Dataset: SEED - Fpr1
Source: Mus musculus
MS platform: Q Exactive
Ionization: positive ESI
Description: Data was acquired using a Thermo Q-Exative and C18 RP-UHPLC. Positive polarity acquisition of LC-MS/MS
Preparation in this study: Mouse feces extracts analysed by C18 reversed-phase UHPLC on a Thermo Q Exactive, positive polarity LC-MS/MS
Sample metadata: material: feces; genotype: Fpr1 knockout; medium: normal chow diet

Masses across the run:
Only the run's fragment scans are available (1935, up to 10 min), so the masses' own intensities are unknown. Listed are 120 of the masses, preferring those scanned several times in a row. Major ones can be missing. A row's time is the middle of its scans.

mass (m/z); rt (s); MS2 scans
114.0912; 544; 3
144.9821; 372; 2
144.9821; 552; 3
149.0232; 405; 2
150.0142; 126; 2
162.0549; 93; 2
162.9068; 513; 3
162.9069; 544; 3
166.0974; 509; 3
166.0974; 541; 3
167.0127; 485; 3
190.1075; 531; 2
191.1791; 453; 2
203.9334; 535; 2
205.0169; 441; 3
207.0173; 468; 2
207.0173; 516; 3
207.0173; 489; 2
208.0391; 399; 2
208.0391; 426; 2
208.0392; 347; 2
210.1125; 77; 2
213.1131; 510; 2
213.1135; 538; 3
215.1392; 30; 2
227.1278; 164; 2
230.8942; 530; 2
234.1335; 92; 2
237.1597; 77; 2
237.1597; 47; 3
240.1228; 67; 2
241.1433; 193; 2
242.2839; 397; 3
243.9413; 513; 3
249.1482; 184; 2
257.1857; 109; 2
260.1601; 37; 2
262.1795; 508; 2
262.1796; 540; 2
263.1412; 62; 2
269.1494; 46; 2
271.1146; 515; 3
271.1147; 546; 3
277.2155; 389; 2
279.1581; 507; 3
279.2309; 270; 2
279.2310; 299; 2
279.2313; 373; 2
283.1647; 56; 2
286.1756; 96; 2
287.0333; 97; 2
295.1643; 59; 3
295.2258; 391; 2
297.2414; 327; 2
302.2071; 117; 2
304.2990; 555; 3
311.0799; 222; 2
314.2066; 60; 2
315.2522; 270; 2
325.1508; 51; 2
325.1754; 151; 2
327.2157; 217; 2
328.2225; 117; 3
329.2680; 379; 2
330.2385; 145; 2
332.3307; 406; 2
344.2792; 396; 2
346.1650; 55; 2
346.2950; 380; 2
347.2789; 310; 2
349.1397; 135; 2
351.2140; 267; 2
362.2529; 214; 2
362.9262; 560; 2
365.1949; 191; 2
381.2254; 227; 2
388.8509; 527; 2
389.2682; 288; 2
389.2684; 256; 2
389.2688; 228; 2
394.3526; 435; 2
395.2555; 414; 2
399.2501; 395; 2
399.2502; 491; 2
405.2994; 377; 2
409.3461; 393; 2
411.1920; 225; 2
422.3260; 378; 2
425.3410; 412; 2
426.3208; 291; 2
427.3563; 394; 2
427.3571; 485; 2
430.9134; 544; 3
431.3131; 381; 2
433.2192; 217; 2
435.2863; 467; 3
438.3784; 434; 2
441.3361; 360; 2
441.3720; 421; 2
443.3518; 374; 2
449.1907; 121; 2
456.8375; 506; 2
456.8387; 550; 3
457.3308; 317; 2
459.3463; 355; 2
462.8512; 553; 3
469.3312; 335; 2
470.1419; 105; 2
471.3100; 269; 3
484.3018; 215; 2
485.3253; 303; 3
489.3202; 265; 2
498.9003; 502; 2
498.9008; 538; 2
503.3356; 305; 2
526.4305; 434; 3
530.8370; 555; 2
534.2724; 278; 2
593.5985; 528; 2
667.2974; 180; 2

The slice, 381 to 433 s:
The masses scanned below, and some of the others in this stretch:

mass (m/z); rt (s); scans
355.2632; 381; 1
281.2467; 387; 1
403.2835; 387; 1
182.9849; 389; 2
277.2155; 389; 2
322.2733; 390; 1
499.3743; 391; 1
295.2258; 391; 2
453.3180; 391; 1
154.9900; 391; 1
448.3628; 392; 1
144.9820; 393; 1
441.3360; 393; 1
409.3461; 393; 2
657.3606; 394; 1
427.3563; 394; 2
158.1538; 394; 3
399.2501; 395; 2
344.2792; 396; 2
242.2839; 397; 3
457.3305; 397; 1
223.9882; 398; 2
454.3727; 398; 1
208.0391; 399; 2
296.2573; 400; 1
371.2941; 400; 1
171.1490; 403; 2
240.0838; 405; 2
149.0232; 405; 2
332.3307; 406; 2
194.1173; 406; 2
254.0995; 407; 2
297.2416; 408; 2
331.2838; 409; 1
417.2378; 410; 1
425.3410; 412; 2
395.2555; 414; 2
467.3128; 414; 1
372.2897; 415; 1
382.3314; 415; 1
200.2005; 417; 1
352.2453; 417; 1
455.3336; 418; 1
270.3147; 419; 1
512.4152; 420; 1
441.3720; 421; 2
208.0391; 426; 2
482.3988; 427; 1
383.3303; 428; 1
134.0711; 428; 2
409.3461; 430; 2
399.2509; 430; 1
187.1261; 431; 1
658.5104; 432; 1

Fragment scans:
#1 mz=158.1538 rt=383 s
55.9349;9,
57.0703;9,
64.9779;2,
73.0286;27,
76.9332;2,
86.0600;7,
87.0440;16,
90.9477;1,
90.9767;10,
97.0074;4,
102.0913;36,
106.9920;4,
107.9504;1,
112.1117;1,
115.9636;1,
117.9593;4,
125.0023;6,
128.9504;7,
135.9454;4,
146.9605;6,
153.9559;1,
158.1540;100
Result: Likely formula C9H19NO ([M+H]+, ion C9H20NO+).

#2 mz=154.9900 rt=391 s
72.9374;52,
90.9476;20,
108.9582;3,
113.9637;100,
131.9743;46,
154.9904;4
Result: Likely inorganic or metal-containing ion. Confidence 0.80.

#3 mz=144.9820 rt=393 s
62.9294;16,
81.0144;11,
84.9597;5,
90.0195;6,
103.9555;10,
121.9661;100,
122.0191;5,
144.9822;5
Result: Likely inorganic or metal-containing ion. Confidence 0.80.

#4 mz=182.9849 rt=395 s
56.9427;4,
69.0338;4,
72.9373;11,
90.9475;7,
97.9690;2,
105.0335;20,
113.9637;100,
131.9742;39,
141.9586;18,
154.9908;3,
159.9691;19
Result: Likely inorganic or metal-containing ion. Confidence 0.80.

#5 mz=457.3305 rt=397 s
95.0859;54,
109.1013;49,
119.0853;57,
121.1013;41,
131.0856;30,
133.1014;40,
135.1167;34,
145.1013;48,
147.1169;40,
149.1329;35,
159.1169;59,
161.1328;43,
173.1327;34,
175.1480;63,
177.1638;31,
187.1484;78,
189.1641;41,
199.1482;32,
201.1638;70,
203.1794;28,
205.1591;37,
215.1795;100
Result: Tentative formulas, best first: C29H45O4+, score 0.90. Assuming C29H45O4+: fragments: 215.1795 C16H23+, 205.1591 C14H21O+, 203.1794 C15H23+, 201.1638 C15H21+, 199.1482 C15H19+, 189.1641 C14H21+, 187.1484 C14H19+, 177.1638 C13H21+, 175.1480 C13H19+, 173.1327 C13H17+, 161.1328 C12H17+, 159.1169 C12H15+, 149.1329 C11H17+, 147.1169 C11H15+, 145.1013 C11H13+, 135.1167 C10H15+, 133.1014 C10H13+, 131.0856 C10H11+, 121.1013 C9H13+, 119.0853 C9H11+, 109.1013 C8H13+, 95.0859 C7H11+. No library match.

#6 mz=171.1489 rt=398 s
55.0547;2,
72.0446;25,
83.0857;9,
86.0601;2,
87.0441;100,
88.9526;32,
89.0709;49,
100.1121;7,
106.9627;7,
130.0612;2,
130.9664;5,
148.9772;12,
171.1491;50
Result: Likely formula C9H18N2O ([M+H]+, ion C9H19N2O+). Some main peaks are unassigned, so the spectrum may be mixed.

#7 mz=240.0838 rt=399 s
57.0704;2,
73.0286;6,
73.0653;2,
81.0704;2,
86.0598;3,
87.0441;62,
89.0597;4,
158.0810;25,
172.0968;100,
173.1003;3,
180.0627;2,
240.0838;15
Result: Tentative composition C9H15NNaO5+. This ion alone may not settle the call. Confidence 0.66.
Peaks:
240.0838 = C9H15NNaO5+ precursor
172.0968 = C8H14NO3+ (loss of CHNaO2)
158.0810 = C7H12NO3+ (loss of C2H3NaO2)
87.0441 = C4H7O2+
73.0286 = C3H5O2+

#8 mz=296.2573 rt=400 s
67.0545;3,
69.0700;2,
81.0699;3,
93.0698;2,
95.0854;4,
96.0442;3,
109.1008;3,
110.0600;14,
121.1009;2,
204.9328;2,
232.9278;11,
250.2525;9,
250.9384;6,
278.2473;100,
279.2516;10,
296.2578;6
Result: Composition C18H34NO2+; not identified further. Confidence 0.99.
Peaks:
296.2578 = C18H34NO2+ precursor
278.2473 = C18H32NO+ (loss of H2O)
250.2525 = C17H32N+ (loss of CH2O2)
110.0600 = C6H8NO+
95.0854 = C7H11+

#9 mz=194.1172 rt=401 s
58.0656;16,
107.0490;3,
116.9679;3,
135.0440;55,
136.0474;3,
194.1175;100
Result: Tentatively (4-carboxyphenyl)methyl-trimethylazanium, C[N+](C)(C)Cc1ccc(C(=O)O)cc1 (C11H16NO2, [M]+). Confidence 0.58.
Peaks:
194.1175 = C11H16NO2+ precursor
135.0440 = C8H7O2+ (loss of C3H9N)
107.0490 = C7H7O+ (loss of C4H9NO)
58.0656 = C3H8N+
Chance of each structure for C11H16NO2 [M]+:
58% (4-carboxyphenyl)methyl-trimethylazanium, C[N+](C)(C)Cc1ccc(C(=O)O)cc1
6% (3-carboxyphenyl)methyl-trimethylazanium, C[N+](C)(C)Cc1cccc(C(=O)O)c1
36% none of these

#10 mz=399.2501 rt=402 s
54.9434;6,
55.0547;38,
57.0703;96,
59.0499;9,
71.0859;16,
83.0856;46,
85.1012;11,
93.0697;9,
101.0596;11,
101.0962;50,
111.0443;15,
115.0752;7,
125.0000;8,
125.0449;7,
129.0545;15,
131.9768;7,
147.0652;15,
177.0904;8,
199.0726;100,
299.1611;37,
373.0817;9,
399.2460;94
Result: Fragments with one fitting formula: 111.0443 C6H7O2+, 101.0962 C6H13O+, 93.0697 C7H9+, 85.1012 C6H13+, 83.0856 C6H11+, 71.0859 C5H11+, 59.0499 C3H7O+, 57.0703 C4H9+, 55.0547 C4H7+. Tentative formulas, best first: C18H40O7P+, score 0.35. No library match.

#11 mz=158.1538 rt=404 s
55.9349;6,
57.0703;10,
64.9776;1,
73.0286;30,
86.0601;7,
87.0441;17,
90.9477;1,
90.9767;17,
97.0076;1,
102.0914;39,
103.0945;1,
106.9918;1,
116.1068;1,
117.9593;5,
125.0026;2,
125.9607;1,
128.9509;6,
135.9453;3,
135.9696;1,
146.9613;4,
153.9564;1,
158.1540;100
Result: Tentative composition C9H20NO+.

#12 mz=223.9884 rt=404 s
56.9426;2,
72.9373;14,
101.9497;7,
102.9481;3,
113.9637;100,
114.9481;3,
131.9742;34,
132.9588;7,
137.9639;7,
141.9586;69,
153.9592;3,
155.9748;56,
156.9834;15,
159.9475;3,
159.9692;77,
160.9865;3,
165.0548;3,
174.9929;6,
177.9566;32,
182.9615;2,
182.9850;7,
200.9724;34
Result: Likely inorganic or metal-containing ion. Confidence 0.80.

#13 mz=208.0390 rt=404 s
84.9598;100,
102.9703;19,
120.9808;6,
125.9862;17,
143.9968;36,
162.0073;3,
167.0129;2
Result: Probably not a sample metabolite as such: calcium adduct ion, CaC7H10N3O2+. Confidence 0.80.

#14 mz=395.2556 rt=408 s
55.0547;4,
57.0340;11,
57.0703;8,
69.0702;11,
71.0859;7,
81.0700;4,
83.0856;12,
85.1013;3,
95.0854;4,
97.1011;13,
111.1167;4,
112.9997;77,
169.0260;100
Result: Tentative formulas, best first: C19H40O6P+, score 0.64; C24H36NaO3+, score 0.18. Top candidate: [M+H]+ of C19H39O6P. Assuming C19H40O6P+: fragment formulas: 169.0260 C4H10O5P+, 112.9997 CH6O4P+, 111.1167 C8H15+, 97.1011 C7H13+, 95.0854 C7H11+, 83.0856 C6H11+, 71.0859 C5H11+, 69.0702 C5H9+, 57.0703 C4H9+, 57.0340 C3H5O+. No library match.

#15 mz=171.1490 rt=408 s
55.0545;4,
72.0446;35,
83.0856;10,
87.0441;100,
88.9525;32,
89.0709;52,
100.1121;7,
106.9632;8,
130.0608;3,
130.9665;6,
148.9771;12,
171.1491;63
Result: Likely formula C9H18N2O ([M+H]+, ion C9H19N2O+).

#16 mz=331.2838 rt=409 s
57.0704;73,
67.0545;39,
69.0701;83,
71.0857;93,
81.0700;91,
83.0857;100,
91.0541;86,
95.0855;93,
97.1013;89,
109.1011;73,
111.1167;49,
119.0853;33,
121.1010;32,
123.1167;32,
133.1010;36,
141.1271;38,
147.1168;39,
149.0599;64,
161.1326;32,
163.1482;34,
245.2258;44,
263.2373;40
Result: Likely formula C19H38O4 ([M+H]+, ion C19H39O4+). Confidence 0.99.
Peaks:
263.2373 = C18H31O+
245.2258 = C18H29+
163.1482 = C12H19+
161.1326 = C12H17+
147.1168 = C11H15+
141.1271 = C9H17O+
133.1010 = C10H13+
123.1167 = C9H15+
121.1010 = C9H13+
119.0853 = C9H11+
111.1167 = C8H15+
109.1011 = C8H13+
97.1013 = C7H13+
95.0855 = C7H11+
91.0541 = C7H7+
83.0857 = C6H11+
81.0700 = C6H9+
71.0857 = C5H11+
69.0701 = C5H9+
67.0545 = C5H7+
57.0704 = C4H9+
Chance of each structure for C19H38O4 [M+H]+:
7% 9-hydroxy-10-methoxyoctadecanoic acid, CCCCCCCCC(OC)C(O)CCCCCCCC(=O)O
5% 10-hydroxy-9-methoxyoctadecanoic acid, CCCCCCCCC(O)C(CCCCCCCC(=O)O)OC
3% methyl 9,10-dihydroxyoctadecanoate, CCCCCCCCC(O)C(O)CCCCCCCC(=O)OC
85% none of these

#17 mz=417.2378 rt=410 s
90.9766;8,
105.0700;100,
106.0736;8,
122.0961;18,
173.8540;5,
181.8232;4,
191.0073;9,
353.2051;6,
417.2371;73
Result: Fragments with one fitting formula: 122.0961 C8H12N+, 105.0700 C8H9+. Formula: undetermined. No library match.

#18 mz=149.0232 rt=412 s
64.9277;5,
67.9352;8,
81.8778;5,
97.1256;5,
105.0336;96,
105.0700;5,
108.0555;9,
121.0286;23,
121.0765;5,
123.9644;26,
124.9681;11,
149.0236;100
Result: Tentative composition C8H5O3+. Confidence 0.64.
Peaks:
149.0236 = C8H5O3+ precursor
121.0286 = C7H5O2+ (loss of CO)
105.0336 = C7H5O+ (loss of CO2)

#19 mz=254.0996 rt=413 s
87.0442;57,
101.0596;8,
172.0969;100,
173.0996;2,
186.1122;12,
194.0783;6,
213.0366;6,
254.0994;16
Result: Tentatively 2-[acetyl(2-acetyloxyethyl)amino]ethyl acetate, CC(=O)OCCN(CCOC(C)=O)C(C)=O (C10H17NO5, [M+Na]+). Confidence 0.65. Likely class: Carboxylic acids and derivatives.
Peaks:
254.0994 = C10H17NNaO5+ precursor
194.0783 = C8H13NNaO3+ (loss of C2H4O2)
186.1122 = C9H16NO3+ (loss of CHNaO2)
172.0969 = C8H14NO3+ (loss of C2H3NaO2)
101.0596 = C5H9O2+
87.0442 = C4H7O2+
Chance of each structure for C10H17NO5 [M+Na]+:
65% 2-[acetyl(2-acetyloxyethyl)amino]ethyl acetate, CC(=O)OCCN(CCOC(C)=O)C(C)=O
35% none of these

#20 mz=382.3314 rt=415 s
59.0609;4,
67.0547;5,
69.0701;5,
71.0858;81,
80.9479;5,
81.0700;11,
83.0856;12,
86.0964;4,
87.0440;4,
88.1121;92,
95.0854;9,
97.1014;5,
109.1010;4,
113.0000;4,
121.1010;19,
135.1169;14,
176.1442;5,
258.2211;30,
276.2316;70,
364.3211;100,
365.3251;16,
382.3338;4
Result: Likely formula C23H43NO3 ([M+H]+, ion C23H44NO3+). Confidence 0.84.
Peaks:
382.3338 = C23H44NO3+ precursor
364.3211 = C23H42NO2+ (loss of H2O)
176.1442 = C12H18N+
135.1169 = C10H15+
121.1010 = C9H13+
109.1010 = C8H13+
97.1014 = C7H13+
95.0854 = C7H11+
88.1121 = C5H14N+
87.0440 = C4H7O2+
83.0856 = C6H11+
81.0700 = C6H9+
71.0858 = C5H11+
69.0701 = C5H9+
67.0547 = C5H7+

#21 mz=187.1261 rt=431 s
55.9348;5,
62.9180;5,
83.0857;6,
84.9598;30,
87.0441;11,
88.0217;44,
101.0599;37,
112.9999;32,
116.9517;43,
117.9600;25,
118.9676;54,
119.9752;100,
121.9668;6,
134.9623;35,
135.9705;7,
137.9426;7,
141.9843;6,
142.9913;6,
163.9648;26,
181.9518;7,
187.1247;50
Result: Tentative composition C9H19N2S+. Some main peaks are unassigned, so the spectrum may be mixed.

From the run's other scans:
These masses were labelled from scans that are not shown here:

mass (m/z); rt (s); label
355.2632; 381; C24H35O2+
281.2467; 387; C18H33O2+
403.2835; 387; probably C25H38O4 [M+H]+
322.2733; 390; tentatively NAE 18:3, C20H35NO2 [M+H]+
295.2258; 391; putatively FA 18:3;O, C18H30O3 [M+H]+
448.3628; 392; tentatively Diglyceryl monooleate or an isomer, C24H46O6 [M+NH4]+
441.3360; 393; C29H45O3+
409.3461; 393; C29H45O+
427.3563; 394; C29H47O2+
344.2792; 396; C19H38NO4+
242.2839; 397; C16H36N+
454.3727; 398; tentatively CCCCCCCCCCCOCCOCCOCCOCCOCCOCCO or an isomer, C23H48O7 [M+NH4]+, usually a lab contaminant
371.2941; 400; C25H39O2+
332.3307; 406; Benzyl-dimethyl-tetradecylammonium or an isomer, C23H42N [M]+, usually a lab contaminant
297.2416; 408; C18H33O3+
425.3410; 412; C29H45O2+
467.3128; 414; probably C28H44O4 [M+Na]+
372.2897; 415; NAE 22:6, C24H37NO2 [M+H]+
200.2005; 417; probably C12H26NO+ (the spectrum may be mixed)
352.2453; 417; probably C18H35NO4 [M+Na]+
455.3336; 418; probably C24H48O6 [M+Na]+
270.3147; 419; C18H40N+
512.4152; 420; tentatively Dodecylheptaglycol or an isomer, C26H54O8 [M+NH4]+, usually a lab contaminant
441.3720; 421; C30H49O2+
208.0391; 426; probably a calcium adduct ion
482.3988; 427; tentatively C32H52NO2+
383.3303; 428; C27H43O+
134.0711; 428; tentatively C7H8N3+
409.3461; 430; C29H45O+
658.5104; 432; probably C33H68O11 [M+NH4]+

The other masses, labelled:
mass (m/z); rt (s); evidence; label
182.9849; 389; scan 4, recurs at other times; probably an inorganic or metal-containing ion (perhaps background, or a peak's tail)
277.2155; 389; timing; probably [M+H-H2O]+ of the molecule that gives 295.2258 (putatively FA 18:3;O)
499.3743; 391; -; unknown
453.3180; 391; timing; probably [M+Na]+ of the molecule that gives 448.3628 (tentatively Diglyceryl monooleate or an isomer)
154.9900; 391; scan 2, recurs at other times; probably an inorganic or metal-containing ion (perhaps background, or a peak's tail)
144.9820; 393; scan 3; probably an inorganic or metal-containing ion
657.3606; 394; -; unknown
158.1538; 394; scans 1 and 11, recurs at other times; probably C9H19NO [M+H]+ (perhaps background, or a peak's tail)
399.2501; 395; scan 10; unknown
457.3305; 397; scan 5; unknown
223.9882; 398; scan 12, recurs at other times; probably an inorganic or metal-containing ion (perhaps background, or a peak's tail)
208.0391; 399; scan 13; probably a calcium adduct ion
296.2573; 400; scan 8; C18H34NO2+
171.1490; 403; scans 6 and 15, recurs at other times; probably C9H18N2O [M+H]+ (the spectrum may be mixed) (perhaps background, or a peak's tail)
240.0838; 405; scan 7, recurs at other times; tentatively C9H15NNaO5+ (perhaps background, or a peak's tail)
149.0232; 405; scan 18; tentatively C8H5O3+
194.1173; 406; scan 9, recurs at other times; tentatively (4-carboxyphenyl)methyl-trimethylazanium, C11H16NO2 [M]+, usually a lab contaminant (perhaps background, or a peak's tail)
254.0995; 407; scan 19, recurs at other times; tentatively 2-[acetyl(2-acetyloxyethyl)amino]ethyl acetate, C10H17NO5 [M+Na]+, usually a lab contaminant (perhaps background, or a peak's tail)
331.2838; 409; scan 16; probably C19H38O4 [M+H]+
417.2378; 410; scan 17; unknown
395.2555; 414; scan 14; unknown
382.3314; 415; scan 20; probably C23H43NO3 [M+H]+
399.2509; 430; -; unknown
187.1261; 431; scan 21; tentatively C9H19N2S+ (the spectrum may be mixed)

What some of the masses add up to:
- At 391 s, 2 masses probably come from one molecule, putatively FA 18:3;O (C18H30O3): 295.2258 [M+H]+ and 277.2155 [M+H-H2O]+.
- At 392 s, 2 masses probably come from one molecule, tentatively Diglyceryl monooleate or an isomer (C24H46O6): 448.3628 [M+NH4]+ and 453.3180 [M+Na]+.